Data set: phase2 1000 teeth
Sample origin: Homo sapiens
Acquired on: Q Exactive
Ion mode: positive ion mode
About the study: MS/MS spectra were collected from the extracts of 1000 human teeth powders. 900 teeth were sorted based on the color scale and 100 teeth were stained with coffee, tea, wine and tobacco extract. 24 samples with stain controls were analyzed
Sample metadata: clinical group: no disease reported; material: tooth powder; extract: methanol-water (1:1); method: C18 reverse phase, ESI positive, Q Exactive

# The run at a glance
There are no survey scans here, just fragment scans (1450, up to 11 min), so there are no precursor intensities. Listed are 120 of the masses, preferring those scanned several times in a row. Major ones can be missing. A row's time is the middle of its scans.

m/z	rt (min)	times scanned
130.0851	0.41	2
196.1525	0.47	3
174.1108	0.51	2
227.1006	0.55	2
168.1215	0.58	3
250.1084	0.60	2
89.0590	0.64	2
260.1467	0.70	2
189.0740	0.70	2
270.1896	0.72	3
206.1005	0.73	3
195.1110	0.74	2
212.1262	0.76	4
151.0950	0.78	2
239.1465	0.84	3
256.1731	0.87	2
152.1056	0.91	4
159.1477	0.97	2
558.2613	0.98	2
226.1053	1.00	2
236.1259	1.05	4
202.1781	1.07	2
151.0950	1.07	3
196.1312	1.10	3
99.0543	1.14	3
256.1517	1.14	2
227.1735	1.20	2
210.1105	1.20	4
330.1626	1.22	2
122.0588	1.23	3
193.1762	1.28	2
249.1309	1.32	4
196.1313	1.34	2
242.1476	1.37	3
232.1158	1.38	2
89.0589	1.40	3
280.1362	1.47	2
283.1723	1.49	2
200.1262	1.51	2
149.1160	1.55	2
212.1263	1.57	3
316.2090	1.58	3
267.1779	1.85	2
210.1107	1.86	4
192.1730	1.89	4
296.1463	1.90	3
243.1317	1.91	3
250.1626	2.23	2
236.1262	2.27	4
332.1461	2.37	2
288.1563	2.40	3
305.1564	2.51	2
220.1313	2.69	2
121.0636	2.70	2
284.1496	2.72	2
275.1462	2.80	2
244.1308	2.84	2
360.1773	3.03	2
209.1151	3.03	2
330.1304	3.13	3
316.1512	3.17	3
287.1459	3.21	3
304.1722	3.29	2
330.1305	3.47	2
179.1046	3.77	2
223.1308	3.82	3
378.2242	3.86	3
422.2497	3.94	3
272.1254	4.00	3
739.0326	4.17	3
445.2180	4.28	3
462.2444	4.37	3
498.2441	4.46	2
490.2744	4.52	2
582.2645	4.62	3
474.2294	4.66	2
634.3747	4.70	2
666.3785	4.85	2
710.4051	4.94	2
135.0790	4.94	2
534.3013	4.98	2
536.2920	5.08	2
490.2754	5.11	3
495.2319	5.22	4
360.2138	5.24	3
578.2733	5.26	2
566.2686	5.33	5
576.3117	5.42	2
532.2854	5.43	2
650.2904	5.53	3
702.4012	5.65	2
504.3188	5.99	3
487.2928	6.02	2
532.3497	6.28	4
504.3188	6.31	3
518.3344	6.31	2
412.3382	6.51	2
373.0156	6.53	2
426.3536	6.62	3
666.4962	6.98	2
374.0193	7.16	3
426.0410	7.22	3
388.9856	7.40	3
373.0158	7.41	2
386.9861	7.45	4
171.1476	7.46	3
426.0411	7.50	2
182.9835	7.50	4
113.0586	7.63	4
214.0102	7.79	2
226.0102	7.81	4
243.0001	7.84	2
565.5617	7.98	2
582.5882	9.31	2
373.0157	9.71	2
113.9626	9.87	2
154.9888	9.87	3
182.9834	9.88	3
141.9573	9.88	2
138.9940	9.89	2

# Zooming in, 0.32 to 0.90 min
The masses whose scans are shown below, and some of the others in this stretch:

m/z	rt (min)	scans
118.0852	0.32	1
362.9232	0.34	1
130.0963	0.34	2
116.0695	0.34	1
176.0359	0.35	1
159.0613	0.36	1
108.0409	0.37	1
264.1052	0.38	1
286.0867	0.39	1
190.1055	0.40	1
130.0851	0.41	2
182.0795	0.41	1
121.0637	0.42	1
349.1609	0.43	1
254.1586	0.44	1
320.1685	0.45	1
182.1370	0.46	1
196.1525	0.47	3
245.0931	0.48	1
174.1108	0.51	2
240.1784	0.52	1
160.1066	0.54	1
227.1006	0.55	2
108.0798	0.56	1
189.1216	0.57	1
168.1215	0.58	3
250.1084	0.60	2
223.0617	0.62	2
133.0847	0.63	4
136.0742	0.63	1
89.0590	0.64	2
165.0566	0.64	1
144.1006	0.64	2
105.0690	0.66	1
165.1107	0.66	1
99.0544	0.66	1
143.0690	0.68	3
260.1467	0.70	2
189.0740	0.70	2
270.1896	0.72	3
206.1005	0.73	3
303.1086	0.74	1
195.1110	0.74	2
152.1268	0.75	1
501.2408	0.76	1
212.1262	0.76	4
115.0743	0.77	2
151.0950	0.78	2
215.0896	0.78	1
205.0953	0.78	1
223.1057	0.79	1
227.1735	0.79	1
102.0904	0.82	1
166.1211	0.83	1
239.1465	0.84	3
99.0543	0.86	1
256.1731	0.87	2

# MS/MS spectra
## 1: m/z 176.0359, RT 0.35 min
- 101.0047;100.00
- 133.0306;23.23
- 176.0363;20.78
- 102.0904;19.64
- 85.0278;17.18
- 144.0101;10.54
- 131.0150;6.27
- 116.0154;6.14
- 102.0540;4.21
Ion formula C6H10NO3S+; adduct and structure open.

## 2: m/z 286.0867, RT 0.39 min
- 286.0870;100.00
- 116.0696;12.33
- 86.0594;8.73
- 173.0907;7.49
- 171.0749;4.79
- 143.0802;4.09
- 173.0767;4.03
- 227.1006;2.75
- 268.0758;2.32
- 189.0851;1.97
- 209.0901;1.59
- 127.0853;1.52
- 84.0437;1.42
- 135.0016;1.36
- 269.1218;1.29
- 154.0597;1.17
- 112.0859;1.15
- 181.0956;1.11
Ion formula C10H17NNaO7+; adduct and structure open. Another ion of the same compound would help confirm this.

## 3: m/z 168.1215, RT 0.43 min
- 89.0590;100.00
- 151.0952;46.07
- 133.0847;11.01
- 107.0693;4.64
Likely Triethylene glycol, OCCOCCOCCO (C6H14O4, [M+NH4]+). Likely class: Organooxygen compounds.
Chance of each structure for C6H14O4 [M+NH4]+: Triethylene glycol, OCCOCCOCCO, p=81%; none of these, p=19%

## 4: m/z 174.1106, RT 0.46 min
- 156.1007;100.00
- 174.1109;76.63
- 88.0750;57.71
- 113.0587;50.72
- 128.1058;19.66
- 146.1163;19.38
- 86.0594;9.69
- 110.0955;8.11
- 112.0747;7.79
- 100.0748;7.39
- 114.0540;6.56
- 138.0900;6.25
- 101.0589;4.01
C8H16NO3+; most likely C8H15NO3 as [M+H]+. No structure assigned.

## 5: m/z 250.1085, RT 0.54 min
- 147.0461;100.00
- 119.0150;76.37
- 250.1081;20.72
Ion formula probably C10H20NO4S+. Likely class: Carboxylic acids and derivatives.

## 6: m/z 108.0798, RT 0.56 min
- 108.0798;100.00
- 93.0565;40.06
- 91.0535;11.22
C7H10N+; most likely C7H9N as [M+H]+. No structure assigned. Likely class: Benzene and substituted derivatives.
Chance of each structure for C7H9N [M+H]+: o-Toluidine, Cc1ccccc1N, p=17%; 4-Methylaniline, Cc1ccc(N)cc1, p=13%; none of these, p=70%

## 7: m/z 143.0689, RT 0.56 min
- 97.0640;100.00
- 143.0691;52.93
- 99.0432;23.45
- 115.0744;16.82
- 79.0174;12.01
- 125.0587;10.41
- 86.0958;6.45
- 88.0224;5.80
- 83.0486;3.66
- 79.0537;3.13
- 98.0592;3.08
Ion formula C7H11O3+; adduct and structure open.

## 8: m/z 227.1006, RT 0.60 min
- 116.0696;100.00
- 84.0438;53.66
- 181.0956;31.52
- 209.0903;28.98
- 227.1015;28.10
Tentative: PyroGlu-Pro (C10H14N2O4, [M+H]+), O=C(O)C1CCCN1C(=O)C1CCC(=O)N1, or a close isomer.

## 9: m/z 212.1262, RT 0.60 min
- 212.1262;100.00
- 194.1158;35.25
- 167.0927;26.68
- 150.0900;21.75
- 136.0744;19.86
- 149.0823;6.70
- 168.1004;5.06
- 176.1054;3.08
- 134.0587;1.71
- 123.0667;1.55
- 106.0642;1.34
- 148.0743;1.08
C11H18NO3+; most likely C11H17NO3 as [M+H]+. No structure assigned.
Chance of each structure for C11H17NO3 [M+H]+: 5-[bis(2-hydroxyethyl)amino]-2-methylphenol, Cc1ccc(N(CCO)CCO)cc1O, p=17%; Cc1ccc(O)c(N(CCO)CCO)c1 (in silico), p=7%; Cc1ccc(N(CCO)CCO)c(O)c1 (in silico), p=3%; none of these, p=73%

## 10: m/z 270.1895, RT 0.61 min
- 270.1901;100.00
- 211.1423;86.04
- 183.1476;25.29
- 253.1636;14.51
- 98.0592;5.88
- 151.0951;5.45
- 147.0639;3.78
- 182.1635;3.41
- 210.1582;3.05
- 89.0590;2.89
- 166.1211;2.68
C12H24N5O2+; most likely C12H23N5O2 as [M+H]+. No structure assigned. Likely class: Carboxylic acids and derivatives.
Chance of each structure for C12H23N5O2 [M+H]+: cyclo(L-Leu-Arg), CC(C)CC1NC(=O)C(CCCNC(=N)N)NC1=O, p=44%; CCC(C)C1NC(=O)C(CCCNC(=N)N)NC1=O (in silico), p=7%; none of these, p=49%

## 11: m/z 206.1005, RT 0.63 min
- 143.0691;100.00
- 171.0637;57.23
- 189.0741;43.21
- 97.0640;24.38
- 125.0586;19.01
C8H16NO5+; most likely C8H12O5 as [M+NH4]+. No structure assigned.

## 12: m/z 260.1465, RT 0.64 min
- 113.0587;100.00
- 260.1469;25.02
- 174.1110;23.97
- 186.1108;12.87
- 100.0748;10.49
C12H22NO5+; most likely C12H21NO5 as [M+H]+. No structure assigned. Likely class: Carboxylic acids and derivatives.

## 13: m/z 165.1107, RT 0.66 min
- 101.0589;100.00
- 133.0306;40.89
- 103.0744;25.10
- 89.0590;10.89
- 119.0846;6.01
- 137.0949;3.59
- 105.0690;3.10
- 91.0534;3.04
C7H17O4+; most likely C7H16O4 as [M+H]+. No structure assigned.
Chance of each structure for C7H16O4 [M+H]+: 1,2,2,3-tetramethoxypropane, COCC(COC)(OC)OC, p=10%; 2,3,4-trimethoxybutan-1-ol, COCC(OC)C(CO)OC, p=6%; none of these, p=84%

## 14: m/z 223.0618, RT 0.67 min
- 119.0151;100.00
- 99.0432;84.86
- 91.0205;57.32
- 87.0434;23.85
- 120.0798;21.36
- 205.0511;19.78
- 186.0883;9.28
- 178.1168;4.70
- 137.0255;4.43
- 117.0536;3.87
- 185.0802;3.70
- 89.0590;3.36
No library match. No confident formula. Precursor loses H2O to 205.0511, C5H8O4 to 91.0205. Low-mass fragments fit 120.0798 C8H10N+, 99.0432 C5H7O2+, 87.0434 C4H7O2+. Possible markers: 120.0798 (phenylalanine immonium).

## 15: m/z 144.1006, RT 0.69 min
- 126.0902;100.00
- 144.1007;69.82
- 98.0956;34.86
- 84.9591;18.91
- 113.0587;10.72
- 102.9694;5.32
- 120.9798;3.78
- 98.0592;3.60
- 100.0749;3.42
Ion formula C7H14NO2+; adduct and structure open.

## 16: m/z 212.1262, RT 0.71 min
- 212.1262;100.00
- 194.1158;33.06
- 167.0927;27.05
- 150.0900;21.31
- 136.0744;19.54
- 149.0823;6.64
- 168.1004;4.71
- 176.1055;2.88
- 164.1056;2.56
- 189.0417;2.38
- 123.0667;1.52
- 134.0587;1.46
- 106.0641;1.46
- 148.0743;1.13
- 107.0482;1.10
C11H18NO3+; most likely C11H17NO3 as [M+H]+. No structure assigned.
Chance of each structure for C11H17NO3 [M+H]+: 5-[bis(2-hydroxyethyl)amino]-2-methylphenol, Cc1ccc(N(CCO)CCO)cc1O, p=17%; Cc1ccc(O)c(N(CCO)CCO)c1 (in silico), p=7%; Cc1ccc(N(CCO)CCO)c(O)c1 (in silico), p=3%; none of these, p=73%

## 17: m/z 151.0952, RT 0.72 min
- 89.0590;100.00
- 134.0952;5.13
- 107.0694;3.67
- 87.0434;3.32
Ion formula C6H15O4+; adduct and structure open. Likely class: Organooxygen compounds.

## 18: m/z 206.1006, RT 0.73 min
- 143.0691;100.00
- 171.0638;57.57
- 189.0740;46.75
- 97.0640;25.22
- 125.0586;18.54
C8H16NO5+; most likely C8H12O5 as [M+NH4]+. No structure assigned.

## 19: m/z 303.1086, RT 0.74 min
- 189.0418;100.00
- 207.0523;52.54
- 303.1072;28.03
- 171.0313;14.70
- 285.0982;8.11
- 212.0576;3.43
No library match. Candidate ion formulas, none certain: C10H25O6P2+ 0.33.

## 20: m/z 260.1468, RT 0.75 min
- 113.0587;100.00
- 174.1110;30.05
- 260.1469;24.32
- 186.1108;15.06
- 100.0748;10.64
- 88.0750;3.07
Ion formula C12H22NO5+; adduct and structure open. Likely class: Carboxylic acids and derivatives.

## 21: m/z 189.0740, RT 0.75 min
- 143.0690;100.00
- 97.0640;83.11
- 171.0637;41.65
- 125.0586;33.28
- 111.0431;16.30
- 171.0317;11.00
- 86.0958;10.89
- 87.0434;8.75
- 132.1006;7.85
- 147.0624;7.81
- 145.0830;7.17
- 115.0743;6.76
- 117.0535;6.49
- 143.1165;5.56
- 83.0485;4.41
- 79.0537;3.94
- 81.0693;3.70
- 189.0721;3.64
Comes out with scan 11, and the two masses fit one molecule, C8H12O5, as [M+NH4]+ there and [M+H]+ here. The ion is then C8H13O5+.

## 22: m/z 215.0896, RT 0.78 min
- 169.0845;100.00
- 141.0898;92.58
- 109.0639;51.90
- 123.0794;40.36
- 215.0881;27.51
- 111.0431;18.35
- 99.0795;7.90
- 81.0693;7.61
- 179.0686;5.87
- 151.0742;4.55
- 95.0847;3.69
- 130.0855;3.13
C10H15O5+; most likely C10H14O5 as [M+H]+. No structure assigned.

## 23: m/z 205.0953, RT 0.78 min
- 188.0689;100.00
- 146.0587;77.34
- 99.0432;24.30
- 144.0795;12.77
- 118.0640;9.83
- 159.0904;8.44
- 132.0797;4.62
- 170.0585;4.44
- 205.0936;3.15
[M+H]+, C11H12N2O2, NC(Cc1c[nH]c2ccccc12)C(=O)O, Tryptophan [level 2] Alternative with the same formula: O=C(O)CNCc1c[nH]c2ccccc12. Compound class: Indoles and derivatives.

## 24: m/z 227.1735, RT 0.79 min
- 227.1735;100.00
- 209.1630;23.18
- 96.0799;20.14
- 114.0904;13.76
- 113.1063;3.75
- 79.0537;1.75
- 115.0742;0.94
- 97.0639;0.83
Ion formula C12H23N2O2+; adduct and structure open.

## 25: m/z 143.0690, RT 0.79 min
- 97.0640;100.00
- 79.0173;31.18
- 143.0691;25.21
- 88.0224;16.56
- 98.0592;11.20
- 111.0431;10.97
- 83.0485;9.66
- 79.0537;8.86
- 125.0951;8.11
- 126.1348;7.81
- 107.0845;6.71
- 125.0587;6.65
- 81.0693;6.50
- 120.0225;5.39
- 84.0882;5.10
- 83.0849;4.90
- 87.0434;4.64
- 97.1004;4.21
C7H11O3+; most likely C7H10O3 as [M+H]+. No structure assigned.

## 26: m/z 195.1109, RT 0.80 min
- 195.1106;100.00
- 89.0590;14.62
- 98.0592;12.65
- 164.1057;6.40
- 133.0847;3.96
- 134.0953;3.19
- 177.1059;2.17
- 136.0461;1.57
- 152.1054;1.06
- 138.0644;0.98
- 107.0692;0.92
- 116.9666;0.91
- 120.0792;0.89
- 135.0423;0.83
Ion formula C10H15N2O2+; adduct and structure open.

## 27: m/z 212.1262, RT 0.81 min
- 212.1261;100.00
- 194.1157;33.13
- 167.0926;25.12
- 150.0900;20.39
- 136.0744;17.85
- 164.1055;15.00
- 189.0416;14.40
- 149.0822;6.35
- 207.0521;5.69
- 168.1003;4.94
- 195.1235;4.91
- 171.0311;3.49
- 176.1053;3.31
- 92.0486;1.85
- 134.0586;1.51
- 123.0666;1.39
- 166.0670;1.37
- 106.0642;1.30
Ion formula C11H18NO3+; adduct and structure open.

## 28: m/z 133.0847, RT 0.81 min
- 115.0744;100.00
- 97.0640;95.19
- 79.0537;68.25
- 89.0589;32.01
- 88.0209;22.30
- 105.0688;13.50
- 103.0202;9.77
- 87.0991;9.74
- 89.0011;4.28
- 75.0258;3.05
This mass peaks at the same time as that of scan 3, and together they fit one molecule, C6H14O4, as [M+NH4]+ there and [M+H-H2O]+ here. Without that clue: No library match. Candidate ion formulas, none certain: C6H13O3+ 0.95. Top candidate: [M+H]+ of C6H12O3. Precursor loses H2O to 115.0744, 2 H2O to 97.0640, 3 H2O to 79.0537. Low-mass fragments fit 115.0744 C6H11O2+, 89.0589 C4H9O2+. Possible markers: 89.0589 (polyethylene glycol unit).

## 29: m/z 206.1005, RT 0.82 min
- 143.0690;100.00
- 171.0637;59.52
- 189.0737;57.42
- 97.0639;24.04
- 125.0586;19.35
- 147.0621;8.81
C8H16NO5+; most likely C8H12O5 as [M+NH4]+. No structure assigned.

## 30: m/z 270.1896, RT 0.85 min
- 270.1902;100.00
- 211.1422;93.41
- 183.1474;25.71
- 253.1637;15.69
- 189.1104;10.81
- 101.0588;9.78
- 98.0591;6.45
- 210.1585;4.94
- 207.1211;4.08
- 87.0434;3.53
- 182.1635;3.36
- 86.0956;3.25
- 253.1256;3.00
C12H24N5O2+; most likely C12H23N5O2 as [M+H]+. No structure assigned.
Chance of each structure for C12H23N5O2 [M+H]+: cyclo(L-Leu-Arg), CC(C)CC1NC(=O)C(CCCNC(=N)N)NC1=O, p=42%; CCC(C)C1NC(=O)C(CCCNC(=N)N)NC1=O (in silico), p=8%; none of these, p=50%

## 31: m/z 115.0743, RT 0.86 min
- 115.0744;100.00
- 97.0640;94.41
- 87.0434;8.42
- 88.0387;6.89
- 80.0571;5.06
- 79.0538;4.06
Ion formula C6H11O2+; adduct and structure open.

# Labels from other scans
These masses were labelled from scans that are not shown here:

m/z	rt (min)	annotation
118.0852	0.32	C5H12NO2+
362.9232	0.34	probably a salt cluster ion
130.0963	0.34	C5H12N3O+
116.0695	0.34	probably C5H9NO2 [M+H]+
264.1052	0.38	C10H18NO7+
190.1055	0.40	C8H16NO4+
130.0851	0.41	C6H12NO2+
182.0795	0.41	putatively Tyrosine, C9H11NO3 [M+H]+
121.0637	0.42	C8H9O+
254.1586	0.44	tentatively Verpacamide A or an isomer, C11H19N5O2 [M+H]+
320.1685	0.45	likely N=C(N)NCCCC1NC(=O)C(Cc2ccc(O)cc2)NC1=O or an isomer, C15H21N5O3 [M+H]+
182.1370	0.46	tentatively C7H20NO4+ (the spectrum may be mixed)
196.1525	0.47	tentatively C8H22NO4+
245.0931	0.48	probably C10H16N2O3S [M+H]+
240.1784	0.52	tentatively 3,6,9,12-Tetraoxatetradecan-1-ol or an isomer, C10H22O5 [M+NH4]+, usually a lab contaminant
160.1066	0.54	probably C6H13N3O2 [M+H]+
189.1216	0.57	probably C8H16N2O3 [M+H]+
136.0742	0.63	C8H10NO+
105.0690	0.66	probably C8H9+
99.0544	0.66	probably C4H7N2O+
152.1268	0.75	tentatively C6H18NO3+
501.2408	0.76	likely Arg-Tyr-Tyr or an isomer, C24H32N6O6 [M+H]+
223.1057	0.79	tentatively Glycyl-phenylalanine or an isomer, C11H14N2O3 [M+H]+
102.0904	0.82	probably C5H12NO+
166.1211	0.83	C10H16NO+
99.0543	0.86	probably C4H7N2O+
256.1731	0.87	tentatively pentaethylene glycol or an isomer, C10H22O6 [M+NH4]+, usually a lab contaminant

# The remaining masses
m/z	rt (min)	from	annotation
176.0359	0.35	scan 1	C6H10NO3S+
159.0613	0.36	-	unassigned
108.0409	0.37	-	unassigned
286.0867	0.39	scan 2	probably C10H17NNaO7+
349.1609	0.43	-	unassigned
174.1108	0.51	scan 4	probably C8H15NO3 [M+H]+
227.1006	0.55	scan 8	tentatively PyroGlu-Pro or an isomer, C10H14N2O4 [M+H]+
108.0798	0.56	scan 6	probably C7H9N [M+H]+
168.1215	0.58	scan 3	likely Triethylene glycol, C6H14O4 [M+NH4]+, usually a lab contaminant
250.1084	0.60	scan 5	tentatively C10H20NO4S+
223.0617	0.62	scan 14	unassigned
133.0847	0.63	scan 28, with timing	probably [M+H-H2O]+ of the molecule that gives 168.1215 (likely Triethylene glycol), usually a lab contaminant
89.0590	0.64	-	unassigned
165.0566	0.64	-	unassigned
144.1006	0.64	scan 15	C7H14NO2+
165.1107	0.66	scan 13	probably C7H16O4 [M+H]+
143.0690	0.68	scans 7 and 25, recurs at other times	probably C7H10O3 [M+H]+ (perhaps background, or a peak's tail)
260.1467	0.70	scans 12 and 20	probably C12H21NO5 [M+H]+
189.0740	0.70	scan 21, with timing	probably [M+H]+ of the molecule that gives 206.1005 (C8H12O5)
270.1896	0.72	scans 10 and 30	probably C12H23N5O2 [M+H]+
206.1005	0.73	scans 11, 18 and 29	probably C8H12O5 [M+NH4]+
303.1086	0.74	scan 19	unassigned
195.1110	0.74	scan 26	C10H15N2O2+
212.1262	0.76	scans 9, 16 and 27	probably C11H17NO3 [M+H]+
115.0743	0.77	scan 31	C6H11O2+
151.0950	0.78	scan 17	C6H15O4+
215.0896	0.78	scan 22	probably C10H14O5 [M+H]+
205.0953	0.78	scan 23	putatively Tryptophan or an isomer, C11H12N2O2 [M+H]+
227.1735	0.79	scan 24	C12H23N2O2+
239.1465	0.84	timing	probably [M+H]+ of the molecule that gives 256.1731 (tentatively pentaethylene glycol or an isomer), usually a lab contaminant

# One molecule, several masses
- At 0.58 min, 2 masses probably come from one molecule, likely Triethylene glycol (C6H14O4), usually a lab contaminant: 168.1215 [M+NH4]+ and 133.0847 [M+H-H2O]+.
- At 0.73 min, 2 masses probably come from one molecule, C8H12O5: 206.1005 [M+NH4]+ and 189.0740 [M+H]+.
- At 0.87 min, 2 masses probably come from one molecule, tentatively pentaethylene glycol or an isomer (C10H22O6), usually a lab contaminant: 256.1731 [M+NH4]+ and 239.1465 [M+H]+.